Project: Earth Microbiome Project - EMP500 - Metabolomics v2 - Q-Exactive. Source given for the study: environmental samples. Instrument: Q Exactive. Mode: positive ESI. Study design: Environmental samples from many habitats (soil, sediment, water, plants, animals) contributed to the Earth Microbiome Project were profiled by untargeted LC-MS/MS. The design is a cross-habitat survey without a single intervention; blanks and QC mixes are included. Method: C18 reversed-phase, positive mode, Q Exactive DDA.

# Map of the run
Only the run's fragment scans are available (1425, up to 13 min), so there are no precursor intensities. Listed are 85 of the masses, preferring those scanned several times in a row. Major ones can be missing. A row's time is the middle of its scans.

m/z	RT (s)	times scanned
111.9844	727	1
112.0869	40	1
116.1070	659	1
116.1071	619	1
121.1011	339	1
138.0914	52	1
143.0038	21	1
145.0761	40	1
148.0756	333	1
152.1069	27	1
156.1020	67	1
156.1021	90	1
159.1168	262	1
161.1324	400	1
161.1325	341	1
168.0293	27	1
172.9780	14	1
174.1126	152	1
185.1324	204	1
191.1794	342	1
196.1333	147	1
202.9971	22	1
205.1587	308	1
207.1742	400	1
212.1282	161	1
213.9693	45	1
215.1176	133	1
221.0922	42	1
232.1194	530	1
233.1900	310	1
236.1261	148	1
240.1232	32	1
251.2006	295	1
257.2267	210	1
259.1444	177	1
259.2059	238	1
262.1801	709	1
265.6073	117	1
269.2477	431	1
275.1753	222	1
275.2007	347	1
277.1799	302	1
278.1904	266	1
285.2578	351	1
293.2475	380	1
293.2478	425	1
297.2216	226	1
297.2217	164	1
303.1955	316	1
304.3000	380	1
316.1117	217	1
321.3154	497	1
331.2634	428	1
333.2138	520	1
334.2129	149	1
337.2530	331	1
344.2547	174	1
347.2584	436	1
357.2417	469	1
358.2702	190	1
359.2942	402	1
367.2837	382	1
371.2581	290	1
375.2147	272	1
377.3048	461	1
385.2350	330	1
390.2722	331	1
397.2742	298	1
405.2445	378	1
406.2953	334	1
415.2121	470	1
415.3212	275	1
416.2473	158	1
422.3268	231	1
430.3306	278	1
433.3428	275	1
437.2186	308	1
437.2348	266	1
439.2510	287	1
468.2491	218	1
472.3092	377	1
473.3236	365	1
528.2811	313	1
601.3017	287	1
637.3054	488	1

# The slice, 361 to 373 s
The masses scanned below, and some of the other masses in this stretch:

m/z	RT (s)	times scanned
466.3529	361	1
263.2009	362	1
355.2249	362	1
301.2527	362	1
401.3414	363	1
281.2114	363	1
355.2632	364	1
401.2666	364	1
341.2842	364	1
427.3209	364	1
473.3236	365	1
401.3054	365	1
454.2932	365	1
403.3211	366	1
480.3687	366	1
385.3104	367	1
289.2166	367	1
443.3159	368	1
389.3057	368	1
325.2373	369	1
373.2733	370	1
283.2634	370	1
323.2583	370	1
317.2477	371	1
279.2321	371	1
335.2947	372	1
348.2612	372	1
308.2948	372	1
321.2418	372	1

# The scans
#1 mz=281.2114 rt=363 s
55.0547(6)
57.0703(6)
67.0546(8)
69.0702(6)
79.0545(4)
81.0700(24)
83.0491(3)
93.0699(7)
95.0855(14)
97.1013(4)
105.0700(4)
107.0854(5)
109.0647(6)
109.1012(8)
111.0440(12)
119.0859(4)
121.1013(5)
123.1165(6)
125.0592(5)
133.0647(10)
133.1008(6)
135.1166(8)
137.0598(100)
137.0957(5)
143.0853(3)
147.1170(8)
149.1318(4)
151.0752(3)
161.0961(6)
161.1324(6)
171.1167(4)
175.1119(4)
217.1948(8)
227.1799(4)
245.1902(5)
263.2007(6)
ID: Composition C17H29O3+; not identified further.
Peak formulas, by exact mass: 55.0547 = C4H7+; 57.0703 = C4H9+; 67.0546 = C5H7+; 69.0702 = C5H9+; 79.0545 = C6H7+; 81.0700 = C6H9+; 93.0699 = C7H9+; 95.0855 = C7H11+; 97.1013 = C7H13+; 107.0854 = C8H11+; 109.0647 = C7H9O+; 109.1012 = C8H13+; 111.0440 = C6H7O2+; 119.0859 = C9H11+; 123.1165 = C9H15+; 125.0592 = C7H9O2+; 133.0647 = C9H9O+; 137.0598 = C8H9O2+; 137.0957 = C9H13O+; 161.1324 = C12H17+; 217.1948 = C16H25+; 227.1799 = C17H23+; 245.1902 = C17H25O+; 263.2007 = C17H27O2+

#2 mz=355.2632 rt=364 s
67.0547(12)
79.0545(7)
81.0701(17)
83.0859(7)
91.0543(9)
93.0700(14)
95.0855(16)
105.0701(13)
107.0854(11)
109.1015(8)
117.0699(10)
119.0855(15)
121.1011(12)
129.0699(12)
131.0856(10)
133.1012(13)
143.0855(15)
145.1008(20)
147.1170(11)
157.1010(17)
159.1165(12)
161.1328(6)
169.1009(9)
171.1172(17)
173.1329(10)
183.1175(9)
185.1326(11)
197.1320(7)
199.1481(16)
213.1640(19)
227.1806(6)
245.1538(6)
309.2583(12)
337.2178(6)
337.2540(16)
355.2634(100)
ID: Composition C24H35O2+; not identified further.
Peak formulas, by exact mass: 67.0547 = C5H7+; 79.0545 = C6H7+; 81.0701 = C6H9+; 83.0859 = C6H11+; 91.0543 = C7H7+; 93.0700 = C7H9+; 95.0855 = C7H11+; 105.0701 = C8H9+; 107.0854 = C8H11+; 109.1015 = C8H13+; 117.0699 = C9H9+; 119.0855 = C9H11+; 129.0699 = C10H9+; 131.0856 = C10H11+; 143.0855 = C11H11+; 157.1010 = C12H13+; 159.1165 = C12H15+; 161.1328 = C12H17+; 169.1009 = C13H13+; 171.1172 = C13H15+; 173.1329 = C13H17+; 183.1175 = C14H15+; 185.1326 = C14H17+; 197.1320 = C15H17+; 199.1481 = C15H19+; 213.1640 = C16H21+; 245.1538 = C16H21O2+; 309.2583 = C23H33+; 355.2634 = C24H35O2+ precursor

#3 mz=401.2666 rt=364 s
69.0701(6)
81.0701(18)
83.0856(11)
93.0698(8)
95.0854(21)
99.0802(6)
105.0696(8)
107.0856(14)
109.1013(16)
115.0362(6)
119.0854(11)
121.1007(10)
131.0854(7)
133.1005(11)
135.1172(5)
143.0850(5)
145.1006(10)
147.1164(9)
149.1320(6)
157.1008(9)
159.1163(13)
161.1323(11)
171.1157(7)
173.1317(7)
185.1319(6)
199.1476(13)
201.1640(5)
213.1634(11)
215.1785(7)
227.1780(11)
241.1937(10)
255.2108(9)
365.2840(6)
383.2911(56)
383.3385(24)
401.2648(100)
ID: Fragments with one fitting formula: 161.1323 C12H17+, 157.1008 C12H13+, 131.0854 C10H11+, 119.0854 C9H11+, 109.1013 C8H13+, 107.0856 C8H11+, 105.0696 C8H9+, 99.0802 C6H11O+, 95.0854 C7H11+, 93.0698 C7H9+, 83.0856 C6H11+, 81.0701 C6H9+, 69.0701 C5H9+. No confident formula. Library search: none.

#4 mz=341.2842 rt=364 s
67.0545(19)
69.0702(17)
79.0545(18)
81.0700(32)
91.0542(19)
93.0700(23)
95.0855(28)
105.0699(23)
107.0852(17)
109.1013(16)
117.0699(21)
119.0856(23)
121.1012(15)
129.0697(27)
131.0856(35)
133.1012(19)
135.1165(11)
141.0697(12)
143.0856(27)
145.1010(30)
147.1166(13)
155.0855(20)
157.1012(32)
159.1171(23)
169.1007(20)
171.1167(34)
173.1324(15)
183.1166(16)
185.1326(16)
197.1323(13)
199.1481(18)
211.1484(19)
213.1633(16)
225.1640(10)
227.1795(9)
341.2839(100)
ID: The ion is best explained as C24H37O+.
Peak formulas, by exact mass: 67.0545 = C5H7+; 69.0702 = C5H9+; 79.0545 = C6H7+; 81.0700 = C6H9+; 91.0542 = C7H7+; 93.0700 = C7H9+; 95.0855 = C7H11+; 105.0699 = C8H9+; 107.0852 = C8H11+; 109.1013 = C8H13+; 117.0699 = C9H9+; 119.0856 = C9H11+; 129.0697 = C10H9+; 131.0856 = C10H11+; 141.0697 = C11H9+; 143.0856 = C11H11+; 155.0855 = C12H11+; 157.1012 = C12H13+; 159.1171 = C12H15+; 169.1007 = C13H13+; 171.1167 = C13H15+; 173.1324 = C13H17+; 183.1166 = C14H15+; 185.1326 = C14H17+; 197.1323 = C15H17+; 199.1481 = C15H19+; 211.1484 = C16H19+; 213.1633 = C16H21+; 225.1640 = C17H21+; 227.1795 = C17H23+; 341.2839 = C24H37O+ precursor

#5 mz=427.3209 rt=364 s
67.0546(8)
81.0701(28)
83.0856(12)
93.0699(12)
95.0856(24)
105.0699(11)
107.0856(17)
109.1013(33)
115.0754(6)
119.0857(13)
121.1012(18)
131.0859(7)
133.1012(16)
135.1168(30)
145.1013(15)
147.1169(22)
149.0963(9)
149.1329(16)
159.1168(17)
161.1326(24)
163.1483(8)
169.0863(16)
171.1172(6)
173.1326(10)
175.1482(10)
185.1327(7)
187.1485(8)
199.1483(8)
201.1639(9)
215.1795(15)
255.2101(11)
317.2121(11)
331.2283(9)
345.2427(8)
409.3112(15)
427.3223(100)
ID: Composition C28H43O3+; not identified further.
Peak formulas, by exact mass: 67.0546 = C5H7+; 81.0701 = C6H9+; 83.0856 = C6H11+; 93.0699 = C7H9+; 95.0856 = C7H11+; 105.0699 = C8H9+; 107.0856 = C8H11+; 109.1013 = C8H13+; 115.0754 = C6H11O2+; 119.0857 = C9H11+; 131.0859 = C10H11+; 149.0963 = C10H13O+; 149.1329 = C11H17+; 159.1168 = C12H15+; 161.1326 = C12H17+; 163.1483 = C12H19+; 169.0863 = C9H13O3+; 171.1172 = C13H15+; 173.1326 = C13H17+; 175.1482 = C13H19+; 185.1327 = C14H17+; 187.1485 = C14H19+; 199.1483 = C15H19+; 201.1639 = C15H21+; 215.1795 = C16H23+; 255.2101 = C19H27+; 317.2121 = C20H29O3+; 345.2427 = C22H33O3+; 409.3112 = C28H41O2+; 427.3223 = C28H43O3+ precursor

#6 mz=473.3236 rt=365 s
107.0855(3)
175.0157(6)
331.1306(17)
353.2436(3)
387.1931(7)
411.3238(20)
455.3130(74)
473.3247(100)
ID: Ion formula probably C27H46NaO5+.
Peak formulas, by exact mass: 107.0855 = C8H11+; 411.3238 = C26H44NaO2+; 455.3130 = C27H44NaO4+; 473.3247 = C27H46NaO5+ precursor

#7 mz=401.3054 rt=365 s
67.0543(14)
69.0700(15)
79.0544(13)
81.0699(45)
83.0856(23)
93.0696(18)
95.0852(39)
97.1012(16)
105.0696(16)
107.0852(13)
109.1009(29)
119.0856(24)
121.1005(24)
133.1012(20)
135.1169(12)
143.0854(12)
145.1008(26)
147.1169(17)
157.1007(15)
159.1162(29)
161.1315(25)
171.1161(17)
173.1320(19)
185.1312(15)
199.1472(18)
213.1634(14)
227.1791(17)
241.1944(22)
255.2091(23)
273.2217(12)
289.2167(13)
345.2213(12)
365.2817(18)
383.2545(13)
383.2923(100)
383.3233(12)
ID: Composition C26H41O3+; not identified further.
Peak formulas, by exact mass: 67.0543 = C5H7+; 69.0700 = C5H9+; 79.0544 = C6H7+; 81.0699 = C6H9+; 83.0856 = C6H11+; 93.0696 = C7H9+; 95.0852 = C7H11+; 97.1012 = C7H13+; 105.0696 = C8H9+; 107.0852 = C8H11+; 109.1009 = C8H13+; 119.0856 = C9H11+; 143.0854 = C11H11+; 157.1007 = C12H13+; 159.1162 = C12H15+; 161.1315 = C12H17+; 171.1161 = C13H15+; 173.1320 = C13H17+; 213.1634 = C16H21+; 227.1791 = C17H23+; 241.1944 = C18H25+; 273.2217 = C19H29O+; 289.2167 = C19H29O2+
Possible structures (probability): Inecalcitol, CC(CC#CC(C)(C)O)C1CCC2C(=CC=C3CC(O)CC(O)C3)CCCC21C as [M+H]+ 11%; Dihomoavicholic acid, CC(CCCCC(=O)O)C1C(O)CC2C3C(O)CC4CC(O)CCC4(C)C3CCC21C as [M+H-2H2O]+ 6%; CC(CCCCC(=O)O)C1CCC2C3C(O)C(O)C4CC(O)CCC4(C)C3CCC12C as [M+H-2H2O]+ 5%; not listed 78%

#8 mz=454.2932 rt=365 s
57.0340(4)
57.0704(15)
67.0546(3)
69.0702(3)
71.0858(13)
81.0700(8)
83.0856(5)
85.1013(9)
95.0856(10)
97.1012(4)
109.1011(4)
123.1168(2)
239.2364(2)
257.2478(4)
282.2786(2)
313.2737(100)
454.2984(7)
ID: lysophosphatidylethanolamine; LPE 16:0; C21H44NO7P; [M+H]+.
Peak formulas, by exact mass: 57.0340 = C3H5O+; 57.0704 = C4H9+; 71.0858 = C5H11+; 81.0700 = C6H9+; 83.0856 = C6H11+; 85.1013 = C6H13+; 95.0856 = C7H11+; 97.1012 = C7H13+; 109.1011 = C8H13+; 313.2737 = C19H37O3+; 454.2984 = C21H45NO7P+ precursor

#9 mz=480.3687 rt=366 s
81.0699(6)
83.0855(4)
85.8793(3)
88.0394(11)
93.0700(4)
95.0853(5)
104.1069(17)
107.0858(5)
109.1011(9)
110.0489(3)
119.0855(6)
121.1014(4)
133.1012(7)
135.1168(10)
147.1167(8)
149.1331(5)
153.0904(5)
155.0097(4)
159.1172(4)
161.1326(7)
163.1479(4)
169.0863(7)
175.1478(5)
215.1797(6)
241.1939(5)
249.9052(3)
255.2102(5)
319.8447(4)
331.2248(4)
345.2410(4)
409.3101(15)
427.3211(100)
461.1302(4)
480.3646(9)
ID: Composition C28H50NO5+; not identified further.
Peak formulas, by exact mass: 81.0699 = C6H9+; 93.0700 = C7H9+; 95.0853 = C7H11+; 107.0858 = C8H11+; 109.1011 = C8H13+; 119.0855 = C9H11+; 149.1331 = C11H17+; 153.0904 = C9H13O2+; 159.1172 = C12H15+; 161.1326 = C12H17+; 163.1479 = C12H19+; 169.0863 = C9H13O3+; 175.1478 = C13H19+; 215.1797 = C16H23+; 255.2102 = C19H27+; 409.3101 = C28H41O2+; 427.3211 = C28H43O3+; 480.3646 = C28H50NO5+ precursor

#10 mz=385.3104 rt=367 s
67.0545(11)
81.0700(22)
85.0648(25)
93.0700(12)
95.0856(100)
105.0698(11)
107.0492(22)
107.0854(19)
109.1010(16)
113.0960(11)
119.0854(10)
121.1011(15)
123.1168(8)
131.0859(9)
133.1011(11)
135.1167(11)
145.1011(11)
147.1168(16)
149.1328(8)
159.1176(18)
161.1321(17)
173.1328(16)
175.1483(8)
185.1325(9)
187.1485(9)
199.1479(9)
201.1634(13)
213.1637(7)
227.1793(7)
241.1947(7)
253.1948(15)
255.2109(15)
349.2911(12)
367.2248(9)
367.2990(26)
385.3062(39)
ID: Composition C26H41O2+; not identified further.
Peak formulas, by exact mass: 67.0545 = C5H7+; 81.0700 = C6H9+; 85.0648 = C5H9O+; 93.0700 = C7H9+; 95.0856 = C7H11+; 105.0698 = C8H9+; 107.0492 = C7H7O+; 107.0854 = C8H11+; 109.1010 = C8H13+; 113.0960 = C7H13O+; 119.0854 = C9H11+; 123.1168 = C9H15+; 131.0859 = C10H11+; 149.1328 = C11H17+; 159.1176 = C12H15+; 161.1321 = C12H17+; 173.1328 = C13H17+; 175.1483 = C13H19+; 185.1325 = C14H17+; 187.1485 = C14H19+; 199.1479 = C15H19+; 201.1634 = C15H21+; 213.1637 = C16H21+; 227.1793 = C17H23+; 241.1947 = C18H25+; 253.1948 = C19H25+; 255.2109 = C19H27+; 367.2990 = C26H39O+; 385.3062 = C26H41O2+ precursor

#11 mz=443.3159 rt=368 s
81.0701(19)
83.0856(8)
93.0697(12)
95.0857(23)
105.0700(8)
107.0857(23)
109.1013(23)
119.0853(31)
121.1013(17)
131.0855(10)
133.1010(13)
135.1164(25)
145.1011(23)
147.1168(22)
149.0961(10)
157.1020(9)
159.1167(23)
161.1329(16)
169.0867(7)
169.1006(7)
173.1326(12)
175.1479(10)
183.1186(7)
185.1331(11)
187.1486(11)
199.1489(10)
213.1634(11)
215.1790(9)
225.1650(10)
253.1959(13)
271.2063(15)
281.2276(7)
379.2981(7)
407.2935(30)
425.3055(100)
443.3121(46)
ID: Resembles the [M+H-2H2O]+ spectrum of Muricholic acid (CC(CCC(=O)O)C1CCC2C3C(O)C(O)C4CC(O)CCC4(C)C3CCC12C, m/z 373.2737); the precursor differs by +C4H6O. Ion formula C28H43O4+. The scaffold is a hypothesis.
Peak formulas, by exact mass: 81.0701 = C6H9+; 83.0856 = C6H11+; 93.0697 = C7H9+; 95.0857 = C7H11+; 105.0700 = C8H9+; 107.0857 = C8H11+; 109.1013 = C8H13+; 119.0853 = C9H11+; 131.0855 = C10H11+; 157.1020 = C12H13+; 159.1167 = C12H15+; 161.1329 = C12H17+; 169.0867 = C9H13O3+; 173.1326 = C13H17+; 175.1479 = C13H19+; 185.1331 = C14H17+; 187.1486 = C14H19+; 199.1489 = C15H19+; 213.1634 = C16H21+; 215.1790 = C16H23+; 407.2935 = C28H39O2+; 425.3055 = C28H41O3+; 443.3121 = C28H43O4+ precursor

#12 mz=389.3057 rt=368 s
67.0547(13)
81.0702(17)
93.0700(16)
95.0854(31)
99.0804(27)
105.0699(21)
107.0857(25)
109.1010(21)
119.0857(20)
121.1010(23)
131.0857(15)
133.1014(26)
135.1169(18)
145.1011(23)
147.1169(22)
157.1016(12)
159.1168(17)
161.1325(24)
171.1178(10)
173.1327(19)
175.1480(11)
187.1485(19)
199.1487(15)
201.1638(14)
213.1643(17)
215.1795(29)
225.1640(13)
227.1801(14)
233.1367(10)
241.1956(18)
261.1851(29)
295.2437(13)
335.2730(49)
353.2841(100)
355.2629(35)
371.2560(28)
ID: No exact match. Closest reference: cholic acid, CC(CCC(=O)O)C1CCC2C3C(O)CC4CC(O)CCC4(C)C3CC(O)C12C ([M+H-H2O]+ 391.2843), shifted by -1.9793 (+CH2 -O). Ion formula C25H41O3+. Treat the relationship as a lead only.
Peak formulas, by exact mass: 67.0547 = C5H7+; 81.0702 = C6H9+; 93.0700 = C7H9+; 95.0854 = C7H11+; 99.0804 = C6H11O+; 105.0699 = C8H9+; 107.0857 = C8H11+; 109.1010 = C8H13+; 119.0857 = C9H11+; 131.0857 = C10H11+; 157.1016 = C12H13+; 159.1168 = C12H15+; 161.1325 = C12H17+; 171.1178 = C13H15+; 173.1327 = C13H17+; 175.1480 = C13H19+; 187.1485 = C14H19+; 199.1487 = C15H19+; 201.1638 = C15H21+; 213.1643 = C16H21+; 215.1795 = C16H23+; 227.1801 = C17H23+; 241.1956 = C18H25+; 335.2730 = C25H35+; 353.2841 = C25H37O+; 355.2629 = C24H35O2+

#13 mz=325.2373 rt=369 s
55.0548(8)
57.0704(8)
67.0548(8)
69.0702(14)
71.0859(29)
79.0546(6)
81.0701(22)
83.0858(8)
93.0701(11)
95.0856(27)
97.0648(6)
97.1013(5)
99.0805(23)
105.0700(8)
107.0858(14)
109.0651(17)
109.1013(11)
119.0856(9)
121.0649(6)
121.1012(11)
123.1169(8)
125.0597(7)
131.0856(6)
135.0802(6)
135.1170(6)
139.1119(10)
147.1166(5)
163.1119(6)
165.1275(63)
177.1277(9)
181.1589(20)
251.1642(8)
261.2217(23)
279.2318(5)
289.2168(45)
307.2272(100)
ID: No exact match. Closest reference: FA 18:2;O ([M+H]+ 297.2424), shifted by +27.9949 (+CO). Formula C19H32O4, [M+H]+. Treat the relationship as a lead only.
Peak formulas, by exact mass: 55.0548 = C4H7+; 57.0704 = C4H9+; 67.0548 = C5H7+; 69.0702 = C5H9+; 71.0859 = C5H11+; 79.0546 = C6H7+; 81.0701 = C6H9+; 83.0858 = C6H11+; 93.0701 = C7H9+; 95.0856 = C7H11+; 97.0648 = C6H9O+; 97.1013 = C7H13+; 99.0805 = C6H11O+; 105.0700 = C8H9+; 107.0858 = C8H11+; 109.0651 = C7H9O+; 109.1013 = C8H13+; 119.0856 = C9H11+; 121.0649 = C8H9O+; 123.1169 = C9H15+; 125.0597 = C7H9O2+; 131.0856 = C10H11+; 135.0802 = C9H11O+; 163.1119 = C11H15O+; 165.1275 = C11H17O+; 177.1277 = C12H17O+; 181.1589 = C12H21O+; 261.2217 = C18H29O+; 279.2318 = C18H31O2+; 289.2168 = C19H29O2+; 307.2272 = C19H31O3+

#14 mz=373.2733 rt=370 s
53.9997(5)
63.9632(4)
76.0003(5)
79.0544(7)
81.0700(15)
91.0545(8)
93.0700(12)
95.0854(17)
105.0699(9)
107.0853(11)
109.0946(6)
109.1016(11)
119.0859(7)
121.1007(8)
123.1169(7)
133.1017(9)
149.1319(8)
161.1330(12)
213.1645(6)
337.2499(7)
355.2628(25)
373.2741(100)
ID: Composition C24H37O3+; not identified further.
Peak formulas, by exact mass: 79.0544 = C6H7+; 81.0700 = C6H9+; 91.0545 = C7H7+; 93.0700 = C7H9+; 95.0854 = C7H11+; 105.0699 = C8H9+; 107.0853 = C8H11+; 109.1016 = C8H13+; 119.0859 = C9H11+; 123.1169 = C9H15+; 149.1319 = C11H17+; 161.1330 = C12H17+; 213.1645 = C16H21+; 355.2628 = C24H35O2+; 373.2741 = C24H37O3+ precursor

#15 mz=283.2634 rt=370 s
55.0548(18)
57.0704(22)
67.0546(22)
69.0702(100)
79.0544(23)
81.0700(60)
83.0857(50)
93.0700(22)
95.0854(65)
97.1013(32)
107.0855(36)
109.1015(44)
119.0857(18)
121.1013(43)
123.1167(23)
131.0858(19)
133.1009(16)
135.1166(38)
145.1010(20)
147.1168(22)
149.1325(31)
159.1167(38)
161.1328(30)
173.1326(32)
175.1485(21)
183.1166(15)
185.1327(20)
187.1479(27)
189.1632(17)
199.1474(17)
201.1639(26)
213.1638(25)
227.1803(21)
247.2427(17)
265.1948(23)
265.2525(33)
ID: Composition C18H35O2+; not identified further.
Peak formulas, by exact mass: 55.0548 = C4H7+; 57.0704 = C4H9+; 67.0546 = C5H7+; 69.0702 = C5H9+; 79.0544 = C6H7+; 81.0700 = C6H9+; 83.0857 = C6H11+; 93.0700 = C7H9+; 95.0854 = C7H11+; 97.1013 = C7H13+; 107.0855 = C8H11+; 109.1015 = C8H13+; 119.0857 = C9H11+; 123.1167 = C9H15+; 149.1325 = C11H17+; 247.2427 = C18H31+; 265.2525 = C18H33O+

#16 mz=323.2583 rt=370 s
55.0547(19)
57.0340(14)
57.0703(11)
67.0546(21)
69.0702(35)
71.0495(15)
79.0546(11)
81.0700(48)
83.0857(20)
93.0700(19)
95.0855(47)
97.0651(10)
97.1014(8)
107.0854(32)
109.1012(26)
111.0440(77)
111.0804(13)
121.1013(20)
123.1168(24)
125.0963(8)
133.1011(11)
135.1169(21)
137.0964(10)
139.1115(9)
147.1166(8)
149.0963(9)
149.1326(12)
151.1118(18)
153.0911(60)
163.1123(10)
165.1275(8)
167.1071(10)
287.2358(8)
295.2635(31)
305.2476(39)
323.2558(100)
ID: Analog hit: FA 18:1 | [M+H-H2O]+ | delta +58.0055 | +C2H2O2. That gives C20H35O3+. The scaffold is a hypothesis.
Peak formulas, by exact mass: 55.0547 = C4H7+; 57.0340 = C3H5O+; 57.0703 = C4H9+; 67.0546 = C5H7+; 69.0702 = C5H9+; 71.0495 = C4H7O+; 79.0546 = C6H7+; 81.0700 = C6H9+; 83.0857 = C6H11+; 93.0700 = C7H9+; 95.0855 = C7H11+; 97.0651 = C6H9O+; 97.1014 = C7H13+; 107.0854 = C8H11+; 109.1012 = C8H13+; 111.0440 = C6H7O2+; 111.0804 = C7H11O+; 123.1168 = C9H15+; 125.0963 = C8H13O+; 139.1115 = C9H15O+; 149.1326 = C11H17+; 153.0911 = C9H13O2+; 167.1071 = C10H15O2+; 305.2476 = C20H33O2+; 323.2558 = C20H35O3+ precursor

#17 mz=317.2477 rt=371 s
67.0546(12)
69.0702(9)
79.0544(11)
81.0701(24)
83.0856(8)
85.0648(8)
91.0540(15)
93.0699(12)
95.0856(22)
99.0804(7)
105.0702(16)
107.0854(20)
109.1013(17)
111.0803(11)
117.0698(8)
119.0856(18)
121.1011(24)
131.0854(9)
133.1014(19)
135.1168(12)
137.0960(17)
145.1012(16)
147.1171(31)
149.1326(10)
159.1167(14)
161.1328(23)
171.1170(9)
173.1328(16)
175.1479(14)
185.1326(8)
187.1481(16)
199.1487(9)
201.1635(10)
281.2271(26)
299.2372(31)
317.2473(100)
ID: C21H32O2, [M+H]+: pregnenolone or an isomer (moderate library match). CC(=O)C1CCC2C3CC=C4CC(O)CCC4(C)C3CCC12C.
Peak formulas, by exact mass: 67.0546 = C5H7+; 79.0544 = C6H7+; 81.0701 = C6H9+; 85.0648 = C5H9O+; 91.0540 = C7H7+; 93.0699 = C7H9+; 95.0856 = C7H11+; 105.0702 = C8H9+; 107.0854 = C8H11+; 109.1013 = C8H13+; 117.0698 = C9H9+; 119.0856 = C9H11+; 131.0854 = C10H11+; 149.1326 = C11H17+; 159.1167 = C12H15+; 161.1328 = C12H17+; 171.1170 = C13H15+; 173.1328 = C13H17+; 175.1479 = C13H19+; 185.1326 = C14H17+; 187.1481 = C14H19+; 199.1487 = C15H19+; 281.2271 = C21H29+; 299.2372 = C21H31O+; 317.2473 = C21H33O2+ precursor

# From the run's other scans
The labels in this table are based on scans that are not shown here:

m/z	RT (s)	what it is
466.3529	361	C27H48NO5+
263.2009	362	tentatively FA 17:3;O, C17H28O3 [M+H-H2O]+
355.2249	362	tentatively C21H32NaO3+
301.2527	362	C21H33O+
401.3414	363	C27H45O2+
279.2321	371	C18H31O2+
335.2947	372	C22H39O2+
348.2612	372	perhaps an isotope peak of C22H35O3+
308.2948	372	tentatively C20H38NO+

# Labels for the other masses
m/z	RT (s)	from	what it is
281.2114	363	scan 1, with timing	probably [M+H]+ of the molecule that gives 263.2009 (tentatively FA 17:3;O)
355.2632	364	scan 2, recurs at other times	C24H35O2+ (perhaps background, or a peak's tail)
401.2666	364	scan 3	not assigned
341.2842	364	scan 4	C24H37O+
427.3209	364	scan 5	C28H43O3+
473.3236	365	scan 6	tentatively C27H46NaO5+
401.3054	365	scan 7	C26H41O3+
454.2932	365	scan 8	LPE 16:0, C21H44NO7P [M+H]+
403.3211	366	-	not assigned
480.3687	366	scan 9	C28H50NO5+
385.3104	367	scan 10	C26H41O2+
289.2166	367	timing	probably [M+H-2H2O]+ of the molecule that gives 325.2373 (C19H32O4)
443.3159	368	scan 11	C28H43O4+
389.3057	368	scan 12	C25H41O3+
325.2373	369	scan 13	probably C19H32O4 [M+H]+
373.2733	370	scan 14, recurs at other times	C24H37O3+ (perhaps background, or a peak's tail)
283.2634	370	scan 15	C18H35O2+
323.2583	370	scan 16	C20H35O3+
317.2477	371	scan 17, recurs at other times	tentatively pregnenolone or an isomer, C21H32O2 [M+H]+ (perhaps background, or a peak's tail)
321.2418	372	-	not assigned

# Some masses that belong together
- At 362 s, 2 masses probably come from one molecule, tentatively FA 17:3;O (C17H28O3): 263.2009 [M+H-H2O]+ and 281.2114 [M+H]+.
- At 369 s, 2 masses probably come from one molecule, C19H32O4: 325.2373 [M+H]+ and 289.2166 [M+H-2H2O]+.